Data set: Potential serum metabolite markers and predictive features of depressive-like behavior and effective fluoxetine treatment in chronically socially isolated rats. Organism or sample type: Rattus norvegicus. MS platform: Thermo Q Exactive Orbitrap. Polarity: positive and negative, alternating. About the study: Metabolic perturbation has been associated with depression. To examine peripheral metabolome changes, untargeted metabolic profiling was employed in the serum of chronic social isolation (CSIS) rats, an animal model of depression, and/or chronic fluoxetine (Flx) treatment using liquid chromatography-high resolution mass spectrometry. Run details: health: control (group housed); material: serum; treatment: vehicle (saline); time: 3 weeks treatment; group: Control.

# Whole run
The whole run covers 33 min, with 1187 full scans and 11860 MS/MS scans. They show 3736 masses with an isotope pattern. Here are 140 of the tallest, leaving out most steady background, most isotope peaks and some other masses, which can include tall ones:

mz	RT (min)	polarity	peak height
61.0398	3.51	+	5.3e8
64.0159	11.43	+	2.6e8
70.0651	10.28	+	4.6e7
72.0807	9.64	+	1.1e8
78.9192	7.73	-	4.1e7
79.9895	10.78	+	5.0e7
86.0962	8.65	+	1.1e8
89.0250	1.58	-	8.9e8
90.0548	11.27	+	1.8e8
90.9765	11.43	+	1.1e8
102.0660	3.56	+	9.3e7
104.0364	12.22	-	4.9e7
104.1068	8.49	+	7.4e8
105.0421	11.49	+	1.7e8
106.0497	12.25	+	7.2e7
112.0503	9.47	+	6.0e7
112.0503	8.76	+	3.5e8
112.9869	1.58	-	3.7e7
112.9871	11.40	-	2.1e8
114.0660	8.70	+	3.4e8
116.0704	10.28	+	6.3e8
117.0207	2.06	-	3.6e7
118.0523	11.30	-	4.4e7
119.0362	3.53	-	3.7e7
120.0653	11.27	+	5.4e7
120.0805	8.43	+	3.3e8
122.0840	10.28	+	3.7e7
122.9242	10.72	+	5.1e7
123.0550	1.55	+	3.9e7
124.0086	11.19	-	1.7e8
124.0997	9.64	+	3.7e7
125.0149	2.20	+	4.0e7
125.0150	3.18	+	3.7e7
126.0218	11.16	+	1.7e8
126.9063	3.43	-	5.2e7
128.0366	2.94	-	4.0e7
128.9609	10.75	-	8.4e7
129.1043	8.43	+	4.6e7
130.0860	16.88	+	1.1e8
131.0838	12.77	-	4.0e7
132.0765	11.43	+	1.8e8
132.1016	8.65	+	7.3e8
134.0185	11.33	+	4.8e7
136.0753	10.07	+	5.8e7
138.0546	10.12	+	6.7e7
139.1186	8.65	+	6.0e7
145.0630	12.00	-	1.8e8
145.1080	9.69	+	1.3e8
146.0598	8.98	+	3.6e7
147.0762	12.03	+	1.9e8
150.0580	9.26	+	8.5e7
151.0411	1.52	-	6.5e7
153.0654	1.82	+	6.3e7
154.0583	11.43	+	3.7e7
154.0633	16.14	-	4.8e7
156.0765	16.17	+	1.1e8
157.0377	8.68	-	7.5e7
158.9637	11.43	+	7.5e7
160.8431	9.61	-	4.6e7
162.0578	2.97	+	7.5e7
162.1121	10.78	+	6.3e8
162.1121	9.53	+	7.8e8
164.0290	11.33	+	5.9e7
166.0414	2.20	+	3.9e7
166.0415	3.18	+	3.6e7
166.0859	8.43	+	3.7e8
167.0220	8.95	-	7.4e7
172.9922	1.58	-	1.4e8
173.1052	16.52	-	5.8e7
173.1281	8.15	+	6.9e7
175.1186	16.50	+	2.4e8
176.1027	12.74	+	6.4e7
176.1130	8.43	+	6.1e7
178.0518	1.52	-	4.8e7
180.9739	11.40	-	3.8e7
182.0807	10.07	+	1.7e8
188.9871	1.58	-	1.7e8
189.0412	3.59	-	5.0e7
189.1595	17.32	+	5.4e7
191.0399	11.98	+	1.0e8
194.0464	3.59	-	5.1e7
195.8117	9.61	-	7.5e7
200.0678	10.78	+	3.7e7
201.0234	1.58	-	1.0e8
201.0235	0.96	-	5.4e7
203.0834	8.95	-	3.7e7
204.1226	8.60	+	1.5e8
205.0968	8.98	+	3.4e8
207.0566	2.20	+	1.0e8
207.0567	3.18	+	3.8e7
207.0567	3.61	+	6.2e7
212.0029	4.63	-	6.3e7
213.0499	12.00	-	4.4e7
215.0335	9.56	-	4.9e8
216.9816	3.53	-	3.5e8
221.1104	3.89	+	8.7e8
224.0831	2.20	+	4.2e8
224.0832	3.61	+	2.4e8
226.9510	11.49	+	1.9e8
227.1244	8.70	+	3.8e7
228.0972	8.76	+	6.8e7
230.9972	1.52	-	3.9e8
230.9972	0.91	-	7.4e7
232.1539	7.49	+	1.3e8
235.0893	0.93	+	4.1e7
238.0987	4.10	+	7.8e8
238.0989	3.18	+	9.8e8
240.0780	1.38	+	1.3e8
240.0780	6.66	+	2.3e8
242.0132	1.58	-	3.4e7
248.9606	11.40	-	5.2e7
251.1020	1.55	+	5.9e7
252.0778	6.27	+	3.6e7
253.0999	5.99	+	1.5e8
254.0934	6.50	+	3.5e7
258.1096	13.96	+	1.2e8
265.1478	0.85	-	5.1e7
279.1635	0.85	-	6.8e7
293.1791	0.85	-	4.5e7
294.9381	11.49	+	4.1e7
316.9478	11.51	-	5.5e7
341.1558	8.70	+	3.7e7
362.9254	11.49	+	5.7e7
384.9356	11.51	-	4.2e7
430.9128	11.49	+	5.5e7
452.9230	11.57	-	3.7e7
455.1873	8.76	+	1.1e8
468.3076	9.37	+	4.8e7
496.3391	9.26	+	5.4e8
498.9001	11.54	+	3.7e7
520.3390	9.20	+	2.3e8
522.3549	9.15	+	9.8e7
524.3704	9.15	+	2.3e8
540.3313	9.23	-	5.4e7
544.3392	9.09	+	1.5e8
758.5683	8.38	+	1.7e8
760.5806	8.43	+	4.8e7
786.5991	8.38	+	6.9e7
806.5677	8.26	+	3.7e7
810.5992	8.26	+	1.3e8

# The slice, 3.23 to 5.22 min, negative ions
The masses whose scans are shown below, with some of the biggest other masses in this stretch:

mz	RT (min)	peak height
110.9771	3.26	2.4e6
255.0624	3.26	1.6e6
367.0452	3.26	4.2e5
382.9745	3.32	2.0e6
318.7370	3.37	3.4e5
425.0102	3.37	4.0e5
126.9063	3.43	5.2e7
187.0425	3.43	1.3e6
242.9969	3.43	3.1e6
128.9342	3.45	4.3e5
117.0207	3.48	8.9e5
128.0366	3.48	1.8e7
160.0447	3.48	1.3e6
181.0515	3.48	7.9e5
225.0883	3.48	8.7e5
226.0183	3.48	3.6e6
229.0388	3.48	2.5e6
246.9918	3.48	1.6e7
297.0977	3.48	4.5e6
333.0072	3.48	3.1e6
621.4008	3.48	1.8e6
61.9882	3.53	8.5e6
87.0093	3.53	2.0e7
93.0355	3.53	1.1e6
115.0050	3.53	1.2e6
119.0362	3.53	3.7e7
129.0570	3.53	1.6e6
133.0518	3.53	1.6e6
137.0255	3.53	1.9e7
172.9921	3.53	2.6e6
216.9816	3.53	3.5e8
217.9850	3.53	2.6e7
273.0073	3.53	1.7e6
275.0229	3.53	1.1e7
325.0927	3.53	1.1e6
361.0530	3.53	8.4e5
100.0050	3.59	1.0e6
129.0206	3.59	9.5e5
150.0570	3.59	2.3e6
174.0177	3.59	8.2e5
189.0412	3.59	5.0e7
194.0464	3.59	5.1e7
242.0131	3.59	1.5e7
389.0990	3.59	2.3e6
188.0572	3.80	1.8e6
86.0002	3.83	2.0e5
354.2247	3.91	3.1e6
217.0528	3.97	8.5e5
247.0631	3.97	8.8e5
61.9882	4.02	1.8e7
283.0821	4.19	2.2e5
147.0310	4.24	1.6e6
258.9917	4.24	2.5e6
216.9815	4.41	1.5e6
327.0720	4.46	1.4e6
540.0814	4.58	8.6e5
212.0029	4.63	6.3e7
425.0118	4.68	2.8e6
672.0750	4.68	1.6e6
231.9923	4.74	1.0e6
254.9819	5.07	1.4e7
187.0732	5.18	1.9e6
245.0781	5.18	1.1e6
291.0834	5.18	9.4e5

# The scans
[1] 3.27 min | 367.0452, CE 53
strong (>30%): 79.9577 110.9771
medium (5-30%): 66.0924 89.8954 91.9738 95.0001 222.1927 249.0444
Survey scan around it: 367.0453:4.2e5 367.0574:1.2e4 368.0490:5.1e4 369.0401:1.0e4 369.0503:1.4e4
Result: Reads as inorganic or metal-containing ion.

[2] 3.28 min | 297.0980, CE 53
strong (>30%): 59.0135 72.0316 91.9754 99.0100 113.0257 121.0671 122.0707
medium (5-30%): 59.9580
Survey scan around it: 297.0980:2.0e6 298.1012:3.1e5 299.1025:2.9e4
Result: Ion C14H17O7-, likely [M-H]- of C14H18O7; structure open. This scan alone may not settle the call.
Structure candidates for C14H18O7 [M-H]-, most likely first:
- 4-ethylphenol glucuronide, CCc1ccc(OC2OC(C(=O)O)C(O)C(O)C2O)cc1 (14%)
- 6-(3-ethylphenoxy)-3,4,5-trihydroxyoxane-2-carboxylic acid, CCc1cccc(OC2OC(C(=O)O)C(O)C(O)C2O)c1 (4%)
- something else (82%)
Peak assignments:
- 121.0671: C8H9O-
- 113.0257: C5H5O3-
- 99.0100: C4H3O3-
- 59.0135: C2H3O2-

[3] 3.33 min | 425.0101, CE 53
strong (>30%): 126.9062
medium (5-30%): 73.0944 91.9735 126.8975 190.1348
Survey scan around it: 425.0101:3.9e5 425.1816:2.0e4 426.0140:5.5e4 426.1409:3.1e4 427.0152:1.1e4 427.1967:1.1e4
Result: Reads as inorganic or metal-containing ion.

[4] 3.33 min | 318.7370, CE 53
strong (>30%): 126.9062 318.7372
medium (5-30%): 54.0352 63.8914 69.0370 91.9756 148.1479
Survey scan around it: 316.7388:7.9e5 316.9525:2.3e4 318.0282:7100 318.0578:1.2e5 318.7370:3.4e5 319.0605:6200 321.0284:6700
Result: Reads as inorganic or metal-containing ion.

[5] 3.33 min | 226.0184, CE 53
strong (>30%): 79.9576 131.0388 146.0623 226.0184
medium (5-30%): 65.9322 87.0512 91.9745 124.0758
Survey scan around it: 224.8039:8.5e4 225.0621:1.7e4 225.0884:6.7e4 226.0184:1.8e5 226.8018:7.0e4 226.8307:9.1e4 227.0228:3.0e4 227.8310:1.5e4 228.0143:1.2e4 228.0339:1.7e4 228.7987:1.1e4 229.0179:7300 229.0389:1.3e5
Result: Likely calcium adduct ion: CaC11H8NO2-.

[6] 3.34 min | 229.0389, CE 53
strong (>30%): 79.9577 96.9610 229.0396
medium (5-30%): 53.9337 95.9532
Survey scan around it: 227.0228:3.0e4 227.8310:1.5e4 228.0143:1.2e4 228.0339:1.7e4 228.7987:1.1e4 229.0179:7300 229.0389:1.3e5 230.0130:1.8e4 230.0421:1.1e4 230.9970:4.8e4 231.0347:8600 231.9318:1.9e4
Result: Likely calcium adduct ion: CaC8H13O5-.

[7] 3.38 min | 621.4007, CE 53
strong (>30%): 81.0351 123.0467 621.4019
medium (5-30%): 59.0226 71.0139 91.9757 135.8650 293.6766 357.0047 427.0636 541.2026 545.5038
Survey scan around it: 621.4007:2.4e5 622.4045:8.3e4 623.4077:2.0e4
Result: No formula scored well. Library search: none.

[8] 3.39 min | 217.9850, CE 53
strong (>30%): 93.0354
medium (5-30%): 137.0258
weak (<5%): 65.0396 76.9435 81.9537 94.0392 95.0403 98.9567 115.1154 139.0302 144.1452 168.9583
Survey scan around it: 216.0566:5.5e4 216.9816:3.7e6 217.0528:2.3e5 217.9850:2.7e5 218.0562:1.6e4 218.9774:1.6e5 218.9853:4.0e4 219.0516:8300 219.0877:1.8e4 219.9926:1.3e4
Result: Tentative composition C7H5O6S-. The selected precursor is its M+1 isotope peak.

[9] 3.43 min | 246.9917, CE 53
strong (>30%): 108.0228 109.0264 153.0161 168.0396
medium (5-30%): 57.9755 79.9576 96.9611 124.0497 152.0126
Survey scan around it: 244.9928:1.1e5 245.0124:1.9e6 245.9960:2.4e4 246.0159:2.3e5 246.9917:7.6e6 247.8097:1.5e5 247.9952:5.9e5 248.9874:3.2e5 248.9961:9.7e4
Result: Ion C8H7O7S-, likely [M-H]- of C8H8O7S; structure open. Much of the strong signal is not assigned to this ion.

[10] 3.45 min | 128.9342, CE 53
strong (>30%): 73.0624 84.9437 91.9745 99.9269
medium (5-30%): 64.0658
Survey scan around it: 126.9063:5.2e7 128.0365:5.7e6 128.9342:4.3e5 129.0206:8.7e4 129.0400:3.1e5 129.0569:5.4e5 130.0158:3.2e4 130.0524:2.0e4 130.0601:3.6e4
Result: Reads as inorganic or metal-containing ion. The spectrum may be mixed.

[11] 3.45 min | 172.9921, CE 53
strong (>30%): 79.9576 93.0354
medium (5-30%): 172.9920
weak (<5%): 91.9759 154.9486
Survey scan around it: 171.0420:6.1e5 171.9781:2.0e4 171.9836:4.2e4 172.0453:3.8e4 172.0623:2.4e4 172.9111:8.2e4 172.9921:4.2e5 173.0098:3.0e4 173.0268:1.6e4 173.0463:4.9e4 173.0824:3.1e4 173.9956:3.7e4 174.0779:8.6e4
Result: Ion C6H5O4S-, likely [M-H]- of C6H6O4S; structure open.
Structure candidates for C6H6O4S [M-H]-, most likely first:
- O-phenolsulfonic acid, O=S(=O)(O)c1ccccc1O (20%)
- Phenylsulfate, O=S(=O)(O)Oc1ccccc1 (18%)
- Phenolsulfonic acid, O=S(=O)(O)c1ccc(O)cc1 (9%)
- m-Phenolsulfonic acid, O=S(=O)(O)c1cccc(O)c1 (9%)
- 4-oxocyclohexa-1,5-diene-1-sulfonic acid, O=C1C=CC(S(=O)(=O)O)=CC1 (8%)
- something else (36%)
Peak assignments:
- 172.9920: C6H5O4S- (precursor)
- 93.0354: C6H5O-

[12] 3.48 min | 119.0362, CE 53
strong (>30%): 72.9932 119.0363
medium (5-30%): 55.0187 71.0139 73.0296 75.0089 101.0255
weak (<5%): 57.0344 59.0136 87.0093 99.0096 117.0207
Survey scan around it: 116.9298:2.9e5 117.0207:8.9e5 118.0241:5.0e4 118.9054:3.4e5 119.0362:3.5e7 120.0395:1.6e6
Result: Precursor loses H2O to 101.0255. No formula scored well. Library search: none.

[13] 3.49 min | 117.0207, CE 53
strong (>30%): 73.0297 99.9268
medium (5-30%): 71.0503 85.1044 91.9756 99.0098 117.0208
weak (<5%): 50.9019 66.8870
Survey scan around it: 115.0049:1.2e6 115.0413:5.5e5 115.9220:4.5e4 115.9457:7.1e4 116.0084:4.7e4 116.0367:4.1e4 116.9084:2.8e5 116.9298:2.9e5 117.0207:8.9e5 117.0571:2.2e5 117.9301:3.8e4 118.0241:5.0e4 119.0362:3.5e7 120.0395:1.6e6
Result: No formula scored well. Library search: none.

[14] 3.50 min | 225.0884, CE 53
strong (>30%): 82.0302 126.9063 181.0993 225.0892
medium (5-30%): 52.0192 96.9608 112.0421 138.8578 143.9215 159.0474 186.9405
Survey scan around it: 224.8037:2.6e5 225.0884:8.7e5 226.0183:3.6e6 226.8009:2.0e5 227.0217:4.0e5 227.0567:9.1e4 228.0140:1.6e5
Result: Precursor loses CO2 to 181.0993. No formula scored well. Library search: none.

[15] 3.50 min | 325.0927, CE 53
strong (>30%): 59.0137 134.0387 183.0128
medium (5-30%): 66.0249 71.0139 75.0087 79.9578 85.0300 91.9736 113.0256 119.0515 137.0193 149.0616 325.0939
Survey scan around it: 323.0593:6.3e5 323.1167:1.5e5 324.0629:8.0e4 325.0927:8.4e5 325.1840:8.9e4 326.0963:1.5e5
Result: Precursor loses C6H8O6 to 149.0616. No formula scored well. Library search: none.

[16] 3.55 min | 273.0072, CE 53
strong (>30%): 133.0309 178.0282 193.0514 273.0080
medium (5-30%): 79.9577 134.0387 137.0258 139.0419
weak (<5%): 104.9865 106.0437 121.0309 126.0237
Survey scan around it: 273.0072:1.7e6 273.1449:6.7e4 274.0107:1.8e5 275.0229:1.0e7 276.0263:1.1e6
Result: Tentative composition C10H9O7S-. The call may need more than this one scan.
Structure candidates for C10H10O7S [M-H]-, most likely first:
- ferulic acid 4-sulfate, COc1cc(C=CC(=O)O)ccc1OS(=O)(=O)O (15%)
- Isoferulic acid 3-sulfate, COc1ccc(C=CC(=O)O)cc1OS(=O)(=O)O (3%)
- something else (82%)
Peak assignments:
- 273.0080: C10H9O7S- (precursor)
- 193.0514: C10H9O4-
- 178.0282: C9H6O4-•
- 137.0258: C7H5O3-
- 133.0309: C8H5O2-

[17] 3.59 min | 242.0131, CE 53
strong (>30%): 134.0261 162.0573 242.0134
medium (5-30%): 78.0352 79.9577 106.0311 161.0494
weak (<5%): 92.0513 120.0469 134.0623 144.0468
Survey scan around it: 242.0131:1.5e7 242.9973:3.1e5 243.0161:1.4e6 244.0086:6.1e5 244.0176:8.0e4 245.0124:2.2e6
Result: Ion C9H8NO5S-, likely [M-H]- of C9H9NO5S; structure open. Likely class: Organic sulfuric acids and derivatives.
Structure candidates for C9H9NO5S [M-H]-, most likely first:
- C=CC(=O)Nc1ccc(OS(=O)(=O)O)cc1 (in silico) (15%)
- O=C1CCc2cc(OS(=O)(=O)O)ccc2N1 (in silico) (5%)
- something else (80%)
Peak assignments:
- 242.0134: C9H8NO5S- (precursor)
- 162.0573: C9H8NO2-
- 134.0261: C7H4NO2-
- 106.0311: C6H4NO-
- 78.0352: C5H4N-

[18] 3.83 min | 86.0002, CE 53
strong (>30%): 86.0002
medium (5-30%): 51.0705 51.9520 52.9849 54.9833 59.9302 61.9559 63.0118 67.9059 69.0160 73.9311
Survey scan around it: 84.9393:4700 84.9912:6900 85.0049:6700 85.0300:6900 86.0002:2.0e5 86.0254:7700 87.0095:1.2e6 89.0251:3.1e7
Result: Reads as inorganic or metal-containing ion.

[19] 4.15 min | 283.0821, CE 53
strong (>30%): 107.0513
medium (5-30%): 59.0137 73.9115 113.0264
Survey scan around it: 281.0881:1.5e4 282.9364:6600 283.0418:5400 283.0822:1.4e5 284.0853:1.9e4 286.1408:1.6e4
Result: Ion C13H15O7-, likely [M-H]- of C13H16O7; structure open.
Structure candidates for C13H16O7 [M-H]-, most likely first:
- P-cresol glucuronide, Cc1ccc(OC2OC(C(=O)O)C(O)C(O)C2O)cc1 (43%)
- 3,4,5-trihydroxy-6-(2-methylphenoxy)oxane-2-carboxylic acid, Cc1ccccc1OC1OC(C(=O)O)C(O)C(O)C1O (in silico) (3%)
- something else (54%)
Peak assignments:
- 107.0513: C7H7O-
- 59.0137: C2H3O2-

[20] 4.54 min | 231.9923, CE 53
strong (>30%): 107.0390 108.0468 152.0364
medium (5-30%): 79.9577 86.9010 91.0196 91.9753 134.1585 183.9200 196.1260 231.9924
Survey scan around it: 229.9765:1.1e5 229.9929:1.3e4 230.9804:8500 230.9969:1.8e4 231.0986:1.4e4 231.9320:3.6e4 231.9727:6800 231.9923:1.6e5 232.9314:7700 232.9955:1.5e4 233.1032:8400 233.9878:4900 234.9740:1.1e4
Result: Ion C7H6NO6S-, likely [M-H]- of C7H7NO6S; structure open.
Structure candidates for C7H7NO6S [M-H]-, most likely first:
- Nc1cc(C(=O)O)ccc1OS(=O)(=O)O (in silico) (6%)
- 3-amino-2-hydroxy-5-sulfobenzoic acid, Nc1cc(S(=O)(=O)O)cc(C(=O)O)c1O (6%)
- Nc1ccc(C(=O)O)cc1OS(=O)(=O)O (in silico) (6%)
- something else (82%)
Peak assignments:
- 231.9924: C7H6NO6S- (precursor)
- 152.0364: C7H6NO3-
- 108.0468: C6H6NO-

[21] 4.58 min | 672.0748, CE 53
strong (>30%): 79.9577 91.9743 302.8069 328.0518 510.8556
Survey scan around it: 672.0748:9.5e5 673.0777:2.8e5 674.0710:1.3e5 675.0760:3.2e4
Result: Reads as inorganic or metal-containing ion.

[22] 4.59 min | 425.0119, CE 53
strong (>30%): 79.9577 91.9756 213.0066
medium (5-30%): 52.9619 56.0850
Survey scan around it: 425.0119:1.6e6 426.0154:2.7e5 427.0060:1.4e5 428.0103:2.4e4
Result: Reads as inorganic or metal-containing ion.

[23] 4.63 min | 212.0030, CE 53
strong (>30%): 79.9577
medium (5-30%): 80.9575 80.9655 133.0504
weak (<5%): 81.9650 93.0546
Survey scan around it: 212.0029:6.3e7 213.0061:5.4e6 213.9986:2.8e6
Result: Reads as inorganic or metal-containing ion.

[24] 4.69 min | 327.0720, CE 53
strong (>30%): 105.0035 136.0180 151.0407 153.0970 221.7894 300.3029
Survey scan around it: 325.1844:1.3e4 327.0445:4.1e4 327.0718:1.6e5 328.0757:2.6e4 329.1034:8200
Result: The ion is C14H15O9-. This scan alone may not settle the call. Much of the strong signal is not assigned to this ion.

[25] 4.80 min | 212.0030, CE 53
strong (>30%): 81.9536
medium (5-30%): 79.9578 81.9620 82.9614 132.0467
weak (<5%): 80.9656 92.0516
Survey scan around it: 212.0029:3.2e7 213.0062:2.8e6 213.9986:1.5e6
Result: Reads as inorganic or metal-containing ion.

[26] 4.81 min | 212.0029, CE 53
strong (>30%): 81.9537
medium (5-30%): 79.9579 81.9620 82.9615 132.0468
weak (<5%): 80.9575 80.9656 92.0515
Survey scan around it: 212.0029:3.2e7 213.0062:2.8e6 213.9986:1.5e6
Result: Reads as inorganic or metal-containing ion.

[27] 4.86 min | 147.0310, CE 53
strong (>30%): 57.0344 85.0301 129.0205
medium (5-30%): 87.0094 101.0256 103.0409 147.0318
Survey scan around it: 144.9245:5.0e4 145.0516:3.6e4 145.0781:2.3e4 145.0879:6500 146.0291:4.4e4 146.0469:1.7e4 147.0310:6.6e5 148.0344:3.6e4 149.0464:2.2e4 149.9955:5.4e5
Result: The ion is C5H7O5-.
Peak assignments:
- 147.0318: C5H7O5- (precursor)
- 129.0205: C5H5O4-
- 103.0409: C4H7O3-
- 101.0256: C4H5O3-
- 87.0094: C3H3O3-
- 85.0301: C4H5O2-
- 57.0344: C3H5O-

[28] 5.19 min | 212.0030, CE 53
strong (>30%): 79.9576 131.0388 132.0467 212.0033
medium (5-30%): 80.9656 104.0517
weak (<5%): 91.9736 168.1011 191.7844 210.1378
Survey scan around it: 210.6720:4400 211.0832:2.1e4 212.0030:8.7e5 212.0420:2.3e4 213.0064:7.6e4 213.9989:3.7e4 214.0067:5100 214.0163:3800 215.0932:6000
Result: The ion is C8H6NO4S-.
Peak assignments:
- 212.0033: C8H6NO4S- (precursor)
- 132.0467: C8H6NO-
- 131.0388: C8H5NO-•
- 104.0517: C7H6N-
- 80.9656: HO3S-

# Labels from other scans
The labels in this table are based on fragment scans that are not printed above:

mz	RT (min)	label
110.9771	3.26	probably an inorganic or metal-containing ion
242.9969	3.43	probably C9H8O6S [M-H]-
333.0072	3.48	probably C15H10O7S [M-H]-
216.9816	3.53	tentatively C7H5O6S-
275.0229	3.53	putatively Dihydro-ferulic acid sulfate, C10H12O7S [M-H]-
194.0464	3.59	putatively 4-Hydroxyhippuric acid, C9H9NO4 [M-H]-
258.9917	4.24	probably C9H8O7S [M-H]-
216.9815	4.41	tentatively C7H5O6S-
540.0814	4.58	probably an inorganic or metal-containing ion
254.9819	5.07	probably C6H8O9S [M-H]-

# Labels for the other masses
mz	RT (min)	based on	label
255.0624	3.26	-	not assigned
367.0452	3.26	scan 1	probably an inorganic or metal-containing ion
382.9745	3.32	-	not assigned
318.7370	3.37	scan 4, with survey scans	probably an isotope peak of 316.7388
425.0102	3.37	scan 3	probably an inorganic or metal-containing ion
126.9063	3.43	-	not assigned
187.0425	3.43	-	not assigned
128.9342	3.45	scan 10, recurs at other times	probably an inorganic or metal-containing ion (perhaps background, or a peak's tail)
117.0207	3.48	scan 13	not assigned
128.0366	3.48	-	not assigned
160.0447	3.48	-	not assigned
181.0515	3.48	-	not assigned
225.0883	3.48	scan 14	not assigned
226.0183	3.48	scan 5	probably a calcium adduct ion
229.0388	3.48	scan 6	probably a calcium adduct ion
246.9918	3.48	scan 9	probably C8H8O7S [M-H]- (the spectrum may be mixed)
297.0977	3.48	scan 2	probably C14H18O7 [M-H]-
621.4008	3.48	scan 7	not assigned
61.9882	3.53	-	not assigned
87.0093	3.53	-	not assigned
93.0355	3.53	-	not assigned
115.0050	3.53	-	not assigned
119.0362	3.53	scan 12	not assigned
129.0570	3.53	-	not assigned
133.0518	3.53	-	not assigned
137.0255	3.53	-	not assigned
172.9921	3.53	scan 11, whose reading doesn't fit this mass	not assigned
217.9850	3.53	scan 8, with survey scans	probably an isotope peak of 216.9816
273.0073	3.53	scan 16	tentatively C10H9O7S-
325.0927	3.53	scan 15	not assigned
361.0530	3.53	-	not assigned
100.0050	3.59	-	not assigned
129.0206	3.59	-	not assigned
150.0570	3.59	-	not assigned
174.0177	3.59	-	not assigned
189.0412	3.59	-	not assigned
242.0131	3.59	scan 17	probably C9H9NO5S [M-H]-
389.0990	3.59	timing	probably [2M-H]- of the molecule that gives 194.0464 (putatively 4-Hydroxyhippuric acid)
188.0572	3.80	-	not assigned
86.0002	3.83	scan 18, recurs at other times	probably an inorganic or metal-containing ion (perhaps background, or a peak's tail)
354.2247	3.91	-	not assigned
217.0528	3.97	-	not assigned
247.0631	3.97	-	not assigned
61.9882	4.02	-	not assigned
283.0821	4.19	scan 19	probably C13H16O7 [M-H]-
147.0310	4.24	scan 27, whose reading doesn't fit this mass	not assigned
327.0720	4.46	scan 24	probably C14H15O9- (the spectrum may be mixed)
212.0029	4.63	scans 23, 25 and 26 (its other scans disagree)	probably an inorganic or metal-containing ion
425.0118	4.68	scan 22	probably an inorganic or metal-containing ion
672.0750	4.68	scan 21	probably an inorganic or metal-containing ion
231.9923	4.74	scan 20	probably C7H7NO6S [M-H]-
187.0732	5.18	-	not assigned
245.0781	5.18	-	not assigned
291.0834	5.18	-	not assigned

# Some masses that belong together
- At 3.59 min, 2 masses probably come from one molecule, putatively 4-Hydroxyhippuric acid (C9H9NO4): 194.0464 [M-H]- and 389.0990 [2M-H]-.